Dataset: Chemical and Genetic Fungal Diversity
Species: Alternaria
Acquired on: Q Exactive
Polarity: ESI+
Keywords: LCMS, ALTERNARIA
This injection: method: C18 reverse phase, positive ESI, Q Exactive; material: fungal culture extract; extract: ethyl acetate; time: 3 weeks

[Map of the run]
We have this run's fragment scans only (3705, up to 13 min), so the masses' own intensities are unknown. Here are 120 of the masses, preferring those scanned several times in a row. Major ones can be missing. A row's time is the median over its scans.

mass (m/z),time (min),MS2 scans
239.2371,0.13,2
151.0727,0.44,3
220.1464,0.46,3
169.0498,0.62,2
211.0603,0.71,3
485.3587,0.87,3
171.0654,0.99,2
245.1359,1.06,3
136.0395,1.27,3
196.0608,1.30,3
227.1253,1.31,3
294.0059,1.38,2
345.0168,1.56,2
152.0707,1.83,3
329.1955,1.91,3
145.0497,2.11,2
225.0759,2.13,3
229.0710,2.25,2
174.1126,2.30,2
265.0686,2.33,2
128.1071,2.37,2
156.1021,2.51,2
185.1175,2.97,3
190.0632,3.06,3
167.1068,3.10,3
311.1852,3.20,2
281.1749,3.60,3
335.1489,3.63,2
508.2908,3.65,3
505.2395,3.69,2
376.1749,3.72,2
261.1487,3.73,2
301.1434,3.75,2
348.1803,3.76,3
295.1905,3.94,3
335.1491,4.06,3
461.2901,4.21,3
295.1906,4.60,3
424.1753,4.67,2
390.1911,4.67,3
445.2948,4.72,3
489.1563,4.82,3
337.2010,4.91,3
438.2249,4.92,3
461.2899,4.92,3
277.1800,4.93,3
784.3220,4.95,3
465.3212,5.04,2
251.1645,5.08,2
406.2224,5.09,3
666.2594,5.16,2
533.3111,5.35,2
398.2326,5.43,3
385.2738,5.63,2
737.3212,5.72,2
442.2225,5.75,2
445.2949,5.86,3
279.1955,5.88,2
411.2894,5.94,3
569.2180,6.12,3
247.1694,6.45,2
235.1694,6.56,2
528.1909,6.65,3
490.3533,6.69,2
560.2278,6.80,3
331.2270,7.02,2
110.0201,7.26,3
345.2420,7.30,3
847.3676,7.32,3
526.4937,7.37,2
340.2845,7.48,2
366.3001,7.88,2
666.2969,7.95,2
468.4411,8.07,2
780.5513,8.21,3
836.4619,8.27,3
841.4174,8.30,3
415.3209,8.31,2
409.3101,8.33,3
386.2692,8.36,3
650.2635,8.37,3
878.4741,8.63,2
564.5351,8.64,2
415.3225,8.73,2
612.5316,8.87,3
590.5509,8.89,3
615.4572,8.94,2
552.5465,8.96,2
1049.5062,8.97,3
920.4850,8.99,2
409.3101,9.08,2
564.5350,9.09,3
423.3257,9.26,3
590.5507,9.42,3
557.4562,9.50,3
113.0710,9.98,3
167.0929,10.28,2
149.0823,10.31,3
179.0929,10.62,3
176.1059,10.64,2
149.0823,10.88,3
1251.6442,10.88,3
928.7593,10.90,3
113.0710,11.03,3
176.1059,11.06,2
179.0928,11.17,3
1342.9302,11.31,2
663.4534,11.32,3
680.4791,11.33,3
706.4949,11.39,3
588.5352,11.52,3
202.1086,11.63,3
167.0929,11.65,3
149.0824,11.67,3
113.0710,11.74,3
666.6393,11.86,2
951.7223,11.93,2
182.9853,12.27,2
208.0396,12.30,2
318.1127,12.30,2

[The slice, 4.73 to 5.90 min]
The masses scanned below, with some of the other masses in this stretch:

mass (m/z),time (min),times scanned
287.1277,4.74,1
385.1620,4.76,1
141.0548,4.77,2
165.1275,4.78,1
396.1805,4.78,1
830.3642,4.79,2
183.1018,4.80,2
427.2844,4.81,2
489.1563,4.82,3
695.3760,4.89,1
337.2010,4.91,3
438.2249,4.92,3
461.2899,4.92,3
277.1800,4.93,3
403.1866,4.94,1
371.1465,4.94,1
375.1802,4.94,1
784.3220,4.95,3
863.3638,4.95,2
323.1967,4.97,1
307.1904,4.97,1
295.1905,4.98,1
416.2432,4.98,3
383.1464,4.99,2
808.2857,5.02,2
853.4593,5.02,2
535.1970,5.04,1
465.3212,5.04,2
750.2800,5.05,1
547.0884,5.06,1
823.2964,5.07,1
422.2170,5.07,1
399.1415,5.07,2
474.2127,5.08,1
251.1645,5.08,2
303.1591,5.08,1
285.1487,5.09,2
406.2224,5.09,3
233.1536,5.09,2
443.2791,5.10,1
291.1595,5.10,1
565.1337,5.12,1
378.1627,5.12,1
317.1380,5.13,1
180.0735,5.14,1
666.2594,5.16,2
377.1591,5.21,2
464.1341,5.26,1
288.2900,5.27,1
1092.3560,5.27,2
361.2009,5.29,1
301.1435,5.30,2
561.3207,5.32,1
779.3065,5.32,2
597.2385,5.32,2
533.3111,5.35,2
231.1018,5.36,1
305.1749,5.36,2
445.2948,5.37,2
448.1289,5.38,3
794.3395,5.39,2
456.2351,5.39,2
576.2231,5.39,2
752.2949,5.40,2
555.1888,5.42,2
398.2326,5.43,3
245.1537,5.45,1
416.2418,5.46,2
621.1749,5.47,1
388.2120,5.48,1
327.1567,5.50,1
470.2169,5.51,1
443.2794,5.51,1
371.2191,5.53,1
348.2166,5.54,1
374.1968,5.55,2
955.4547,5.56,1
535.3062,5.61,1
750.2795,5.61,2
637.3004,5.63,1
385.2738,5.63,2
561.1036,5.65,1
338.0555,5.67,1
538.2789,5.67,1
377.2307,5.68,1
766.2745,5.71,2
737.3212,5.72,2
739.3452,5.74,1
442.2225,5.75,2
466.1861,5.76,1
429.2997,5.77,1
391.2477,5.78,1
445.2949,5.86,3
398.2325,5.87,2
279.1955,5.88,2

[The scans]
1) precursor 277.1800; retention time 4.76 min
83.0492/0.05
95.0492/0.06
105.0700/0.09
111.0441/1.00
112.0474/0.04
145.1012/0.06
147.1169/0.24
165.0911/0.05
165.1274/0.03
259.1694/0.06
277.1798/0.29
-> Composition C17H25O3+; not identified further. Confidence 0.99.
Peak assignments:
83.0492 C5H7O+
95.0492 C6H7O+
105.0700 C8H9+
111.0441 C6H7O2+
145.1012 C11H13+
147.1169 C11H15+
165.0911 C10H13O2+
259.1694 C17H23O2+ (loss of H2O)
277.1798 C17H25O3+ precursor

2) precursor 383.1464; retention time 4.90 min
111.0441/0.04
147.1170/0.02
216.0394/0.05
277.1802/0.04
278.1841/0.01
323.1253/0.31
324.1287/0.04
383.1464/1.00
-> Likely formula C20H24O6 ([M+Na]+, ion C20H24NaO6+). Confidence 0.98.
Peak assignments:
111.0441 C6H7O2+
147.1170 C11H15+
216.0394 C10H9NaO4+•
323.1253 C18H20NaO4+ (loss of C2H4O2)
383.1464 C20H24NaO6+ precursor

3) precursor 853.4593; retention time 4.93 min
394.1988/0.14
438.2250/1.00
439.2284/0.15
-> Best ion formula, uncertain: C48H66N2NaO10+. This ion alone may not settle the call. Confidence 0.59.
Peak assignments:
394.1988 C22H29NNaO4+
438.2250 C24H33NNaO5+

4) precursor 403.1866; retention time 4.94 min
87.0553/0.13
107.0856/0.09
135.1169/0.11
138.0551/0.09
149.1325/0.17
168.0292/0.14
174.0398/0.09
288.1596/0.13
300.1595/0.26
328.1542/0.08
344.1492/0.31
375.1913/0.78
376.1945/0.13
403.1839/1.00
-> Precursor loses CO to 375.1913, C2H5NO2 to 328.1542. Formula candidates: C21H27N2O6+, score 0.67. The first would be C21H26N2O6 as [M+H]+. If C21H27N2O6+: fragments: 375.1913 C20H27N2O5+, 344.1492 C19H22NO5+, 328.1542 C19H22NO4+, 300.1595 C18H22NO3+, 288.1596 C17H22NO3+, 174.0398 C6H8NO5+, 168.0292 C7H6NO4+, 149.1325 C11H17+, 138.0551 C7H8NO2+, 135.1169 C10H15+, 107.0856 C8H11+, 87.0553 C3H7N2O+. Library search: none.

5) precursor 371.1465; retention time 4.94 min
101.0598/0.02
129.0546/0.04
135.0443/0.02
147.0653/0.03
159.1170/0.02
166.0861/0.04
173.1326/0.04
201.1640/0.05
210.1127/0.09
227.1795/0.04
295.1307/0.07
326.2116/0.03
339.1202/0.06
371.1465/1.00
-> Likely formula C19H24O6 ([M+Na]+, ion C19H24NaO6+). Confidence 0.93.
Peak assignments:
101.0598 C5H9O2+
129.0546 C6H9O3+
135.0443 C8H7O2+
147.0653 C6H11O4+
159.1170 C12H15+
173.1326 C13H17+
201.1640 C15H21+
295.1307 C17H20NaO3+ (loss of C2H4O3)
339.1202 C18H20NaO5+ (loss of CH4O)
371.1465 C19H24NaO6+ precursor

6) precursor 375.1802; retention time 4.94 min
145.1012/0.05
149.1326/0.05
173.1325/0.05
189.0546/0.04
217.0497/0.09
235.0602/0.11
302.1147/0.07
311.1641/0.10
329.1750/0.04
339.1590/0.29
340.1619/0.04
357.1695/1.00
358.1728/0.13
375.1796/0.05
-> Composition C21H27O6+; not identified further. Confidence 1.00.
Peak assignments:
145.1012 C11H13+
149.1326 C11H17+
173.1325 C13H17+
189.0546 C11H9O3+
217.0497 C12H9O4+
235.0602 C12H11O5+
311.1641 C20H23O3+ (loss of CH2O2 + H2O)
329.1750 C20H25O4+ (loss of CH2O2)
339.1590 C21H23O4+ (loss of 2 H2O)
357.1695 C21H25O5+ (loss of H2O)
375.1796 C21H27O6+ precursor

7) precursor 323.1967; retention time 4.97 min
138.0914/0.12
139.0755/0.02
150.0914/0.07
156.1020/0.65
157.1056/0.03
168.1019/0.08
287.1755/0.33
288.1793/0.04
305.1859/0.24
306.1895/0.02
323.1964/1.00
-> Best ion formula, uncertain: C17H27N2O4+. Confidence 0.82.
Peak assignments:
138.0914 C8H12NO+
150.0914 C9H12NO+
156.1020 C8H14NO2+
168.1019 C9H14NO2+
287.1755 C17H23N2O2+ (loss of 2 H2O)
305.1859 C17H25N2O3+ (loss of H2O)
323.1964 C17H27N2O4+ precursor

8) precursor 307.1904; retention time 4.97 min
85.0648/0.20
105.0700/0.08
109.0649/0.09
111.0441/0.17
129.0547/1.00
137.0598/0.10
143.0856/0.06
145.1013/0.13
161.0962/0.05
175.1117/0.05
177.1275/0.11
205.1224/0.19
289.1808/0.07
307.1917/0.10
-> Composition C18H27O4+; not identified further. Confidence 1.00.
Peak assignments:
85.0648 C5H9O+
105.0700 C8H9+
109.0649 C7H9O+
111.0441 C6H7O2+
129.0547 C6H9O3+
137.0598 C8H9O2+
143.0856 C11H11+
145.1013 C11H13+
161.0962 C11H13O+
175.1117 C12H15O+
177.1275 C12H17O+
205.1224 C13H17O2+
289.1808 C18H25O3+ (loss of H2O)
307.1917 C18H27O4+ precursor

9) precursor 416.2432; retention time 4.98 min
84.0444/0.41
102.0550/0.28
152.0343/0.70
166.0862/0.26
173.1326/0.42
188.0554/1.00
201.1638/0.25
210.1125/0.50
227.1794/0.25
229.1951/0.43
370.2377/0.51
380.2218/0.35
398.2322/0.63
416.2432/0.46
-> Composition C24H34NO5+; not identified further. Confidence 1.00.
Peak assignments:
84.0444 C4H6NO+
102.0550 C4H8NO2+
152.0343 C7H6NO3+
166.0862 C9H12NO2+
173.1326 C13H17+
188.0554 C7H10NO5+
201.1638 C15H21+
210.1125 C11H16NO3+
227.1794 C17H23+
229.1951 C17H25+
370.2377 C23H32NO3+ (loss of CH2O2)
380.2218 C24H30NO3+ (loss of 2 H2O)
398.2322 C24H32NO4+ (loss of H2O)
416.2432 C24H34NO5+ precursor

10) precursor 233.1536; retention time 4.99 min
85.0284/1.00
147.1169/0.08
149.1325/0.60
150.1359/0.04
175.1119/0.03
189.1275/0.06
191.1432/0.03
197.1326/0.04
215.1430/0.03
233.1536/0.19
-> Composition C15H21O2+; not identified further. Confidence 1.00.
Peak assignments:
85.0284 C4H5O2+
147.1169 C11H15+ (loss of C4H6O2)
149.1325 C11H17+ (loss of C4H4O2)
189.1275 C13H17O+ (loss of C2H4O)
197.1326 C15H17+ (loss of 2 H2O)
233.1536 C15H21O2+ precursor

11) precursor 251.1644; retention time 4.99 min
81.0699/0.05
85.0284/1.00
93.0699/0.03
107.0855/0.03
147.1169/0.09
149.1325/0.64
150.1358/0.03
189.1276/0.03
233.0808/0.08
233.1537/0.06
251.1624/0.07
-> Composition C15H23O3+; not identified further. Confidence 1.00.
Peak assignments:
81.0699 C6H9+
85.0284 C4H5O2+
147.1169 C11H15+
149.1325 C11H17+
233.1537 C15H21O2+ (loss of H2O)
251.1624 C15H23O3+ precursor

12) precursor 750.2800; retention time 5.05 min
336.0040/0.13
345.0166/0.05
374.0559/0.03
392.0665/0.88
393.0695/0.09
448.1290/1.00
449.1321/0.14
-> Formula candidates: C32H48NO19+, score 0.13. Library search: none.

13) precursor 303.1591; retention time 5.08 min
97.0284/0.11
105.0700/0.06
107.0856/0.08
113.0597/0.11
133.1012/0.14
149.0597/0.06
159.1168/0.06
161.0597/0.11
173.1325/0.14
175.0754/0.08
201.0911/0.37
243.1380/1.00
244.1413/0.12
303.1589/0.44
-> Composition C18H23O4+; not identified further. Confidence 0.97.
Peak assignments:
97.0284 C5H5O2+
105.0700 C8H9+
107.0856 C8H11+
113.0597 C6H9O2+
133.1012 C10H13+
149.0597 C9H9O2+
159.1168 C12H15+
161.0597 C10H9O2+
173.1325 C13H17+
175.0754 C11H11O2+
201.0911 C13H13O2+
243.1380 C16H19O2+ (loss of C2H4O2)
303.1589 C18H23O4+ precursor

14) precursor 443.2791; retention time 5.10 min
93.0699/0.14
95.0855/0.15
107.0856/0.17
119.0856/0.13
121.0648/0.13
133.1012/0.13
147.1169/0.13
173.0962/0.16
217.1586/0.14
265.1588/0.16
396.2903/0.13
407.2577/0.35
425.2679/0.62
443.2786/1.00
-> Composition C27H39O5+; not identified further. Confidence 1.00.
Peak assignments:
93.0699 C7H9+
95.0855 C7H11+
107.0856 C8H11+
119.0856 C9H11+
121.0648 C8H9O+
133.1012 C10H13+
147.1169 C11H15+
173.0962 C12H13O+
217.1586 C15H21O+
265.1588 C19H21O+
407.2577 C27H35O3+ (loss of 2 H2O)
425.2679 C27H37O4+ (loss of H2O)
443.2786 C27H39O5+ precursor

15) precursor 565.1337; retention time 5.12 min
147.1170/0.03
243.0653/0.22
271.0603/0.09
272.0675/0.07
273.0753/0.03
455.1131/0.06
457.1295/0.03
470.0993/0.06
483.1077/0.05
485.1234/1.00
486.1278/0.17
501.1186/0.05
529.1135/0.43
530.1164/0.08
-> Likely formula C29H24O12 ([M+H]+, ion C29H25O12+). Confidence 0.99.
Peak assignments:
243.0653 C14H11O4+
271.0603 C15H11O5+
455.1131 C27H19O7+
483.1077 C28H19O8+
485.1234 C28H21O8+ (loss of CH4O4)
501.1186 C28H21O9+ (loss of CH2O2 + H2O)
529.1135 C29H21O10+ (loss of 2 H2O)
Chance of each structure for C29H24O12 [M+H]+:
COc1cc(O)c(C(=O)O)c(-c2c(C)cc(O)c(O)c2-c2c(O)c(O)cc(C)c2-c2cc(O)cc(O)c2C(=O)O)c1 (in silico), p=13%
not listed, p=87%

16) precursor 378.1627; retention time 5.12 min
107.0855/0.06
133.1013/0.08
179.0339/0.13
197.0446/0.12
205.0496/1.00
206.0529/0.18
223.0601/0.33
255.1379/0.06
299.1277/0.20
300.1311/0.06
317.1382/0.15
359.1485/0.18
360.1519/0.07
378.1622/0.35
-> Low-mass fragments fit 133.1013 C10H13+, 107.0855 C8H11+. No formula scored well. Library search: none.

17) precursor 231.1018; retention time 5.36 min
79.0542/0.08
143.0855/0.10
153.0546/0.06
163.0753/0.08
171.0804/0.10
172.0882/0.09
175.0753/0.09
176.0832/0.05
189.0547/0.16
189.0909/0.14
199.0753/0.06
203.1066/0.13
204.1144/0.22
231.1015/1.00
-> Composition C14H15O3+; not identified further. Confidence 0.91.
Peak assignments:
79.0542 C6H7+
143.0855 C11H11+ (loss of C3H4O3)
153.0546 C8H9O3+ (loss of C6H6)
163.0753 C10H11O2+ (loss of C4H4O)
171.0804 C12H11O+ (loss of C2H4O2)
172.0882 C12H12O+•
175.0753 C11H11O2+ (loss of C3H4O)
176.0832 C11H12O2+•
189.0547 C11H9O3+ (loss of C3H6)
189.0909 C12H13O2+ (loss of C2H2O)
199.0753 C13H11O2+ (loss of CH4O)
203.1066 C13H15O2+ (loss of CO)
231.1015 C14H15O3+ precursor

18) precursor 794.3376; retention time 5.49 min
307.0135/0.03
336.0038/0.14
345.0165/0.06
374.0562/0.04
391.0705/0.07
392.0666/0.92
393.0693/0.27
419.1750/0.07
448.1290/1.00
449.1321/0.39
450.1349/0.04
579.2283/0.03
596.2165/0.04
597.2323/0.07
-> Best ion formula, uncertain: C42H52NO14+. This ion alone may not settle the call.

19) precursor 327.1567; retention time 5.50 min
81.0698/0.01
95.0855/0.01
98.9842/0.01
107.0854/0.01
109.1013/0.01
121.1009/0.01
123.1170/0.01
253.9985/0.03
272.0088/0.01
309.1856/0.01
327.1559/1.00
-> Best ion formula, uncertain: C18H24NaO4+. Confidence 0.69.
Peak assignments:
81.0698 C6H9+
95.0855 C7H11+
107.0854 C8H11+
109.1013 C8H13+
121.1009 C9H13+
123.1170 C9H15+
327.1559 C18H24NaO4+ precursor
Chance of each structure for C18H24O4 [M+Na]+:
C=C1CCC(C2CC(=O)OC2=O)C(=O)CCC2C1CC2(C)C, p=10%
COc1cc2c(cc1O)C1(C)CCC(O)C(C)(C)C1CC2=O, p=5%
not listed, p=85%

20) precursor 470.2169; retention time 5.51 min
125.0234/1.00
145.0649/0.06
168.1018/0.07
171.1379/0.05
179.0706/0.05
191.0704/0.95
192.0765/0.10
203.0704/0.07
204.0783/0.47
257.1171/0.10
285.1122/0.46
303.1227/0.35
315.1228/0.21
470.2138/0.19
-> Low-mass fragments fit 171.1379 C10H19O2+, 125.0234 C6H5O3+. No formula scored well. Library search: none.

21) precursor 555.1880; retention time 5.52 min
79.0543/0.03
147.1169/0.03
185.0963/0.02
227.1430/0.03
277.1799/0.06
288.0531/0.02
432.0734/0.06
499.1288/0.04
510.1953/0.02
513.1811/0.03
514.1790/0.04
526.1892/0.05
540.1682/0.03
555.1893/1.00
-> Low-mass fragments fit 147.1169 C11H15+, 79.0543 C6H7+. No formula scored well. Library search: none.

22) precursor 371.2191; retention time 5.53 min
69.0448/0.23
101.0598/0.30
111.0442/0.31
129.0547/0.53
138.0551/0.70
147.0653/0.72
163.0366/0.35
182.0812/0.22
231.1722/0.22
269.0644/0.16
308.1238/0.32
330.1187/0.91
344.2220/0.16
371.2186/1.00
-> Likely formula C21H32O4 ([M+Na]+, ion C21H32NaO4+). This scan alone may not settle the call. Confidence 0.88.
Peak assignments:
101.0598 C5H9O2+
111.0442 C6H7O2+
129.0547 C6H9O3+
147.0653 C6H11O4+
163.0366 C7H8NaO3+
231.1722 C14H24NaO+
371.2186 C21H32NaO4+ precursor

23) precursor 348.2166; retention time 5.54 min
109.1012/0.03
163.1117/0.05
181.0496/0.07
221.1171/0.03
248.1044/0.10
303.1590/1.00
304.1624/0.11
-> Best ion formula, uncertain: C20H30NO4+. Confidence 0.59.
Peak assignments:
163.1117 C11H15O+
181.0496 C9H9O4+
248.1044 C14H16O4+•
303.1590 C18H23O4+ (loss of C2H7N)

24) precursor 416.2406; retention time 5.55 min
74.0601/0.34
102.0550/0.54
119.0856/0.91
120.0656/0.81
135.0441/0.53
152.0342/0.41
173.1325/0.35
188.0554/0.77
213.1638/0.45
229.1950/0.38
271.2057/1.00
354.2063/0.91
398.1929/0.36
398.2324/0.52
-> Low-mass fragments fit 173.1325 C13H17+, 120.0656 C4H10NO3+, 119.0856 C9H11+, 102.0550 C4H8NO2+, 74.0601 C3H8NO+. Formula candidates: C22H35NNaO5+, score 0.13. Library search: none.

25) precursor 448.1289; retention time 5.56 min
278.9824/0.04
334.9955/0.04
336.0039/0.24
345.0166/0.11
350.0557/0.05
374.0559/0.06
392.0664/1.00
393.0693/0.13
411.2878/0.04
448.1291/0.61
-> Reads as metal adduct ion. Confidence 0.50.

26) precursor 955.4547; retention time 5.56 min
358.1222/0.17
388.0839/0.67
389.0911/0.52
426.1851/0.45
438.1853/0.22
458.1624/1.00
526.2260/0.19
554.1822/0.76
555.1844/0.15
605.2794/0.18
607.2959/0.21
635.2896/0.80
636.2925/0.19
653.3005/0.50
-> No formula scored well. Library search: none.

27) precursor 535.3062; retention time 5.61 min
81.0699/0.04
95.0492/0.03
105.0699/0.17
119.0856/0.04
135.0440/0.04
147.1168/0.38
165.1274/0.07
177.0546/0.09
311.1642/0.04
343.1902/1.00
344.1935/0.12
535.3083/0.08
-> Formula candidates: C33H43O6+, score 0.79. If C33H43O6+: assigned ions: 343.1902 C21H27O4+, 177.0546 C10H9O3+, 165.1274 C11H17O+, 147.1168 C11H15+, 105.0699 C8H9+, 81.0699 C6H9+. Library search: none.

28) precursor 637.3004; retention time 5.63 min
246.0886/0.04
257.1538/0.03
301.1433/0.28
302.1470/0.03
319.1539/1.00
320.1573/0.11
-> Likely formula C18H22O5 ([2M+H]+, ion C36H45O10+). This ion alone may not settle the call. Confidence 0.79.
Peak assignments:
301.1433 C18H21O4+
319.1539 C18H23O5+

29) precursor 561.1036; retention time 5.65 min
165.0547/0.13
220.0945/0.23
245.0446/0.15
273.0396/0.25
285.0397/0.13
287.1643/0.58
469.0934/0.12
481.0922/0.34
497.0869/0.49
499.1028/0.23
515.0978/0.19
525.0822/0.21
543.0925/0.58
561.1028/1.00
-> Likely formula C29H20O12 ([M+H]+, ion C29H21O12+). Confidence 0.95.
Peak assignments:
165.0547 C9H9O3+
245.0446 C13H9O5+
273.0396 C14H9O6+
285.0397 C15H9O6+
469.0934 C27H17O8+ (loss of C2H4O4)
481.0922 C28H17O8+ (loss of CH4O4)
497.0869 C28H17O9+ (loss of CH2O2 + H2O)
499.1028 C28H19O9+ (loss of CH2O3)
515.0978 C28H19O10+ (loss of CH2O2)
525.0822 C29H17O10+ (loss of 2 H2O)
543.0925 C29H19O11+ (loss of H2O)
561.1028 C29H21O12+ precursor
Chance of each structure for C29H20O12 [M+H]+:
Alternarlactone B, COc1cc(O)c2c(c1)C1=CC(=O)C3(O)Oc4c(O)cc5oc(=O)c6c(O)cc(OC)cc6c5c4C3C1(C)OC2=O, p=13%
Verrulactone E, COc1cc(O)c2c(c1)C1=CC(=O)C3(O)c4c(OC)cc(O)c5c(=O)oc6cc(O)c(O)c(c6c45)C3C1(C)OC2=O, p=10%
not listed, p=77%

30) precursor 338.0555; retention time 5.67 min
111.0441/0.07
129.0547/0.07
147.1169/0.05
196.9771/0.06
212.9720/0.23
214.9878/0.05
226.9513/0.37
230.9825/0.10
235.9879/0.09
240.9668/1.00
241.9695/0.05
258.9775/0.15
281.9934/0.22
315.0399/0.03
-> Reads as inorganic or metal-containing ion. Confidence 0.80.

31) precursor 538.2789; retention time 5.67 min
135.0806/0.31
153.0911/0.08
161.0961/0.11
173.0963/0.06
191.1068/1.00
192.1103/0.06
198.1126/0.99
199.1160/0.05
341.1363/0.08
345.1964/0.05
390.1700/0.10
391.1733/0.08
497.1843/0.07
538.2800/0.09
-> Low-mass fragments fit 153.0911 C9H13O2+, 135.0806 C9H11O+. No formula scored well. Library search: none.

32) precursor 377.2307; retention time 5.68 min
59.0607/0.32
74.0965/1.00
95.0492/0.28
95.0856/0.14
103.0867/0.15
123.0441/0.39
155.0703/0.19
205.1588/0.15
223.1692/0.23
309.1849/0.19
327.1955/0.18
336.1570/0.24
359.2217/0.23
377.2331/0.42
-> Likely formula C22H32O5 ([M+H]+, ion C22H33O5+). This scan alone may not settle the call. Confidence 0.70.
Peak assignments:
95.0492 C6H7O+
95.0856 C7H11+
123.0441 C7H7O2+
155.0703 C8H11O3+
205.1588 C14H21O+
223.1692 C14H23O2+
309.1849 C21H25O2+
327.1955 C21H27O3+
359.2217 C22H31O4+ (loss of H2O)
377.2331 C22H33O5+ precursor

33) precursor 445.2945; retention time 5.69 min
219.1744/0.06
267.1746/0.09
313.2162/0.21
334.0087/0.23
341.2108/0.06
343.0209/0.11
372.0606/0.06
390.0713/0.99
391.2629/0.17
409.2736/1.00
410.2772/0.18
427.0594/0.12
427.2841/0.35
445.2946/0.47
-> Likely formula C27H40O5 ([M+H]+, ion C27H41O5+). Confidence 0.79.
Peak assignments:
219.1744 C15H23O+
267.1746 C19H23O+
313.2162 C21H29O2+
341.2108 C22H29O3+
391.2629 C27H35O2+ (loss of 3 H2O)
409.2736 C27H37O3+ (loss of 2 H2O)
427.2841 C27H39O4+ (loss of H2O)
445.2946 C27H41O5+ precursor

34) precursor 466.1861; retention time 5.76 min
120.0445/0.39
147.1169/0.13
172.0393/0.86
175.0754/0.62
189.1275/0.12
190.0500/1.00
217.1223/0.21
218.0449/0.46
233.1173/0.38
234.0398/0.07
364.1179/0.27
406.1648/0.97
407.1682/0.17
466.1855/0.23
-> Likely formula C26H27NO7 ([M+H]+, ion C26H28NO7+). Confidence 0.80.
Peak assignments:
120.0445 C7H6NO+
147.1169 C11H15+
172.0393 C10H6NO2+
175.0754 C11H11O2+
189.1275 C13H17O+
190.0500 C10H8NO3+
217.1223 C14H17O2+
218.0449 C11H8NO4+
233.1173 C14H17O3+
234.0398 C11H8NO5+
364.1179 C21H18NO5+
406.1648 C24H24NO5+ (loss of C2H4O2)
466.1855 C26H28NO7+ precursor

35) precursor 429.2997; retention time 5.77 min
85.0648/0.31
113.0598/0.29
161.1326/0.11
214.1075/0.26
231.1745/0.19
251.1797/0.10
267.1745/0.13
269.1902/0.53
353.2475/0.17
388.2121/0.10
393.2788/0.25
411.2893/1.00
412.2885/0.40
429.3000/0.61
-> Likely formula C27H40O4 ([M+H]+, ion C27H41O4+). Confidence 0.79. Likely class: Steroids and steroid derivatives.
Peak assignments:
85.0648 C5H9O+
113.0598 C6H9O2+
161.1326 C12H17+
231.1745 C16H23O+
251.1797 C19H23+
267.1745 C19H23O+
269.1902 C19H25O+
353.2475 C24H33O2+ (loss of C3H8O2)
393.2788 C27H37O2+ (loss of 2 H2O)
411.2893 C27H39O3+ (loss of H2O)
429.3000 C27H41O4+ precursor

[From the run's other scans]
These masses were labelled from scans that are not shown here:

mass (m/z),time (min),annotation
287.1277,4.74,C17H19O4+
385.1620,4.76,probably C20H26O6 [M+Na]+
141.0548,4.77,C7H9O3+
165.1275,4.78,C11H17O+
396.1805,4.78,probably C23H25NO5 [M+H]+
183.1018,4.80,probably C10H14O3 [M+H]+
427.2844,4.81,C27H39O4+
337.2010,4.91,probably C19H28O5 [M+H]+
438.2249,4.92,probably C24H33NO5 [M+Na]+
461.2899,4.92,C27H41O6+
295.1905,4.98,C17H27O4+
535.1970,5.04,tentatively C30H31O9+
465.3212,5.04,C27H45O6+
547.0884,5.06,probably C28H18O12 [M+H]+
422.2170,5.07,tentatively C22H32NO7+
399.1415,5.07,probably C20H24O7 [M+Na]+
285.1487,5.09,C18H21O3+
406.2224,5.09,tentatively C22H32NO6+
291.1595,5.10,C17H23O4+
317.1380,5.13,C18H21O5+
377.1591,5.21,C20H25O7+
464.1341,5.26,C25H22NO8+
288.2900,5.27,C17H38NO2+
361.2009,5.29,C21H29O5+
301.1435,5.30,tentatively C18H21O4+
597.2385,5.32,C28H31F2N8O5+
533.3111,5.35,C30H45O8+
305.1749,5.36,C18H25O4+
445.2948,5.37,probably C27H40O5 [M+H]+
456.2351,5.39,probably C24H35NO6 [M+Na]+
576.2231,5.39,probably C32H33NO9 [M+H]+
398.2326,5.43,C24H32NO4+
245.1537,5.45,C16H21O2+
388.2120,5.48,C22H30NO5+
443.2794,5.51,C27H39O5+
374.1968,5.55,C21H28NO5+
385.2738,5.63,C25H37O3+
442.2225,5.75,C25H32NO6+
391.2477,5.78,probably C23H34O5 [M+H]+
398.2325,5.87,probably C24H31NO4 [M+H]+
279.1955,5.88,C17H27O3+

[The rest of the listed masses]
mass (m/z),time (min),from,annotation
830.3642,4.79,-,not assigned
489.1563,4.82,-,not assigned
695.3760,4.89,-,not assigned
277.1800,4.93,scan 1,C17H25O3+
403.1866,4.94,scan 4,not assigned
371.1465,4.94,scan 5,probably C19H24O6 [M+Na]+
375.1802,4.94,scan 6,C21H27O6+
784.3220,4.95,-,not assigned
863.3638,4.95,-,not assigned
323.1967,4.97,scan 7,tentatively C17H27N2O4+
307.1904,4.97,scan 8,C18H27O4+
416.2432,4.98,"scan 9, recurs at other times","C24H34NO5+ (perhaps background, or a peak's tail)"
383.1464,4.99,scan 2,probably C20H24O6 [M+Na]+
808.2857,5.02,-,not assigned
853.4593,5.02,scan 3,tentatively C48H66N2NaO10+
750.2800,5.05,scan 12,not assigned
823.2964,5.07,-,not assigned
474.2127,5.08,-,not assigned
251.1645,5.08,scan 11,C15H23O3+
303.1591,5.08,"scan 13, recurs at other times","C18H23O4+ (perhaps background, or a peak's tail)"
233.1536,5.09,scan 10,C15H21O2+
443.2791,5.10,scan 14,C27H39O5+
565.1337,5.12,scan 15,probably C29H24O12 [M+H]+
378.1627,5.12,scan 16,not assigned
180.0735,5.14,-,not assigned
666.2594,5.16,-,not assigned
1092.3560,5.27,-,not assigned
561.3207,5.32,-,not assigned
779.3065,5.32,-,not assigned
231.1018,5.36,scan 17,C14H15O3+
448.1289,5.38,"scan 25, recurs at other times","probably a metal adduct ion (perhaps background, or a peak's tail)"
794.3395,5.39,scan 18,tentatively C42H52NO14+
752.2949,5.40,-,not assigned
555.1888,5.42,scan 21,not assigned
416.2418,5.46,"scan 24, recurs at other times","not assigned (perhaps background, or a peak's tail)"
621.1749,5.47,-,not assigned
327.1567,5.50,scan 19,tentatively C18H24NaO4+
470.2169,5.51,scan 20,not assigned
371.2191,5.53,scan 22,probably C21H32O4 [M+Na]+
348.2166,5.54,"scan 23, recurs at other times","tentatively C20H30NO4+ (perhaps background, or a peak's tail)"
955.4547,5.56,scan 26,not assigned
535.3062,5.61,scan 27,not assigned
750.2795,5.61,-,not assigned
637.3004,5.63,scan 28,probably C18H22O5 [2M+H]+
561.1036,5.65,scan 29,probably C29H20O12 [M+H]+
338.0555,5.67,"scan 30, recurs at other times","probably an inorganic or metal-containing ion (perhaps background, or a peak's tail)"
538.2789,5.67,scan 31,not assigned
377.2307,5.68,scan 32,probably C22H32O5 [M+H]+
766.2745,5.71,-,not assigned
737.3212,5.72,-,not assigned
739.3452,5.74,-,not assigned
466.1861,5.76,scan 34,probably C26H27NO7 [M+H]+
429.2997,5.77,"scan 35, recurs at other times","probably C27H40O4 [M+H]+ (perhaps background, or a peak's tail)"
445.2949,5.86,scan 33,probably C27H40O5 [M+H]+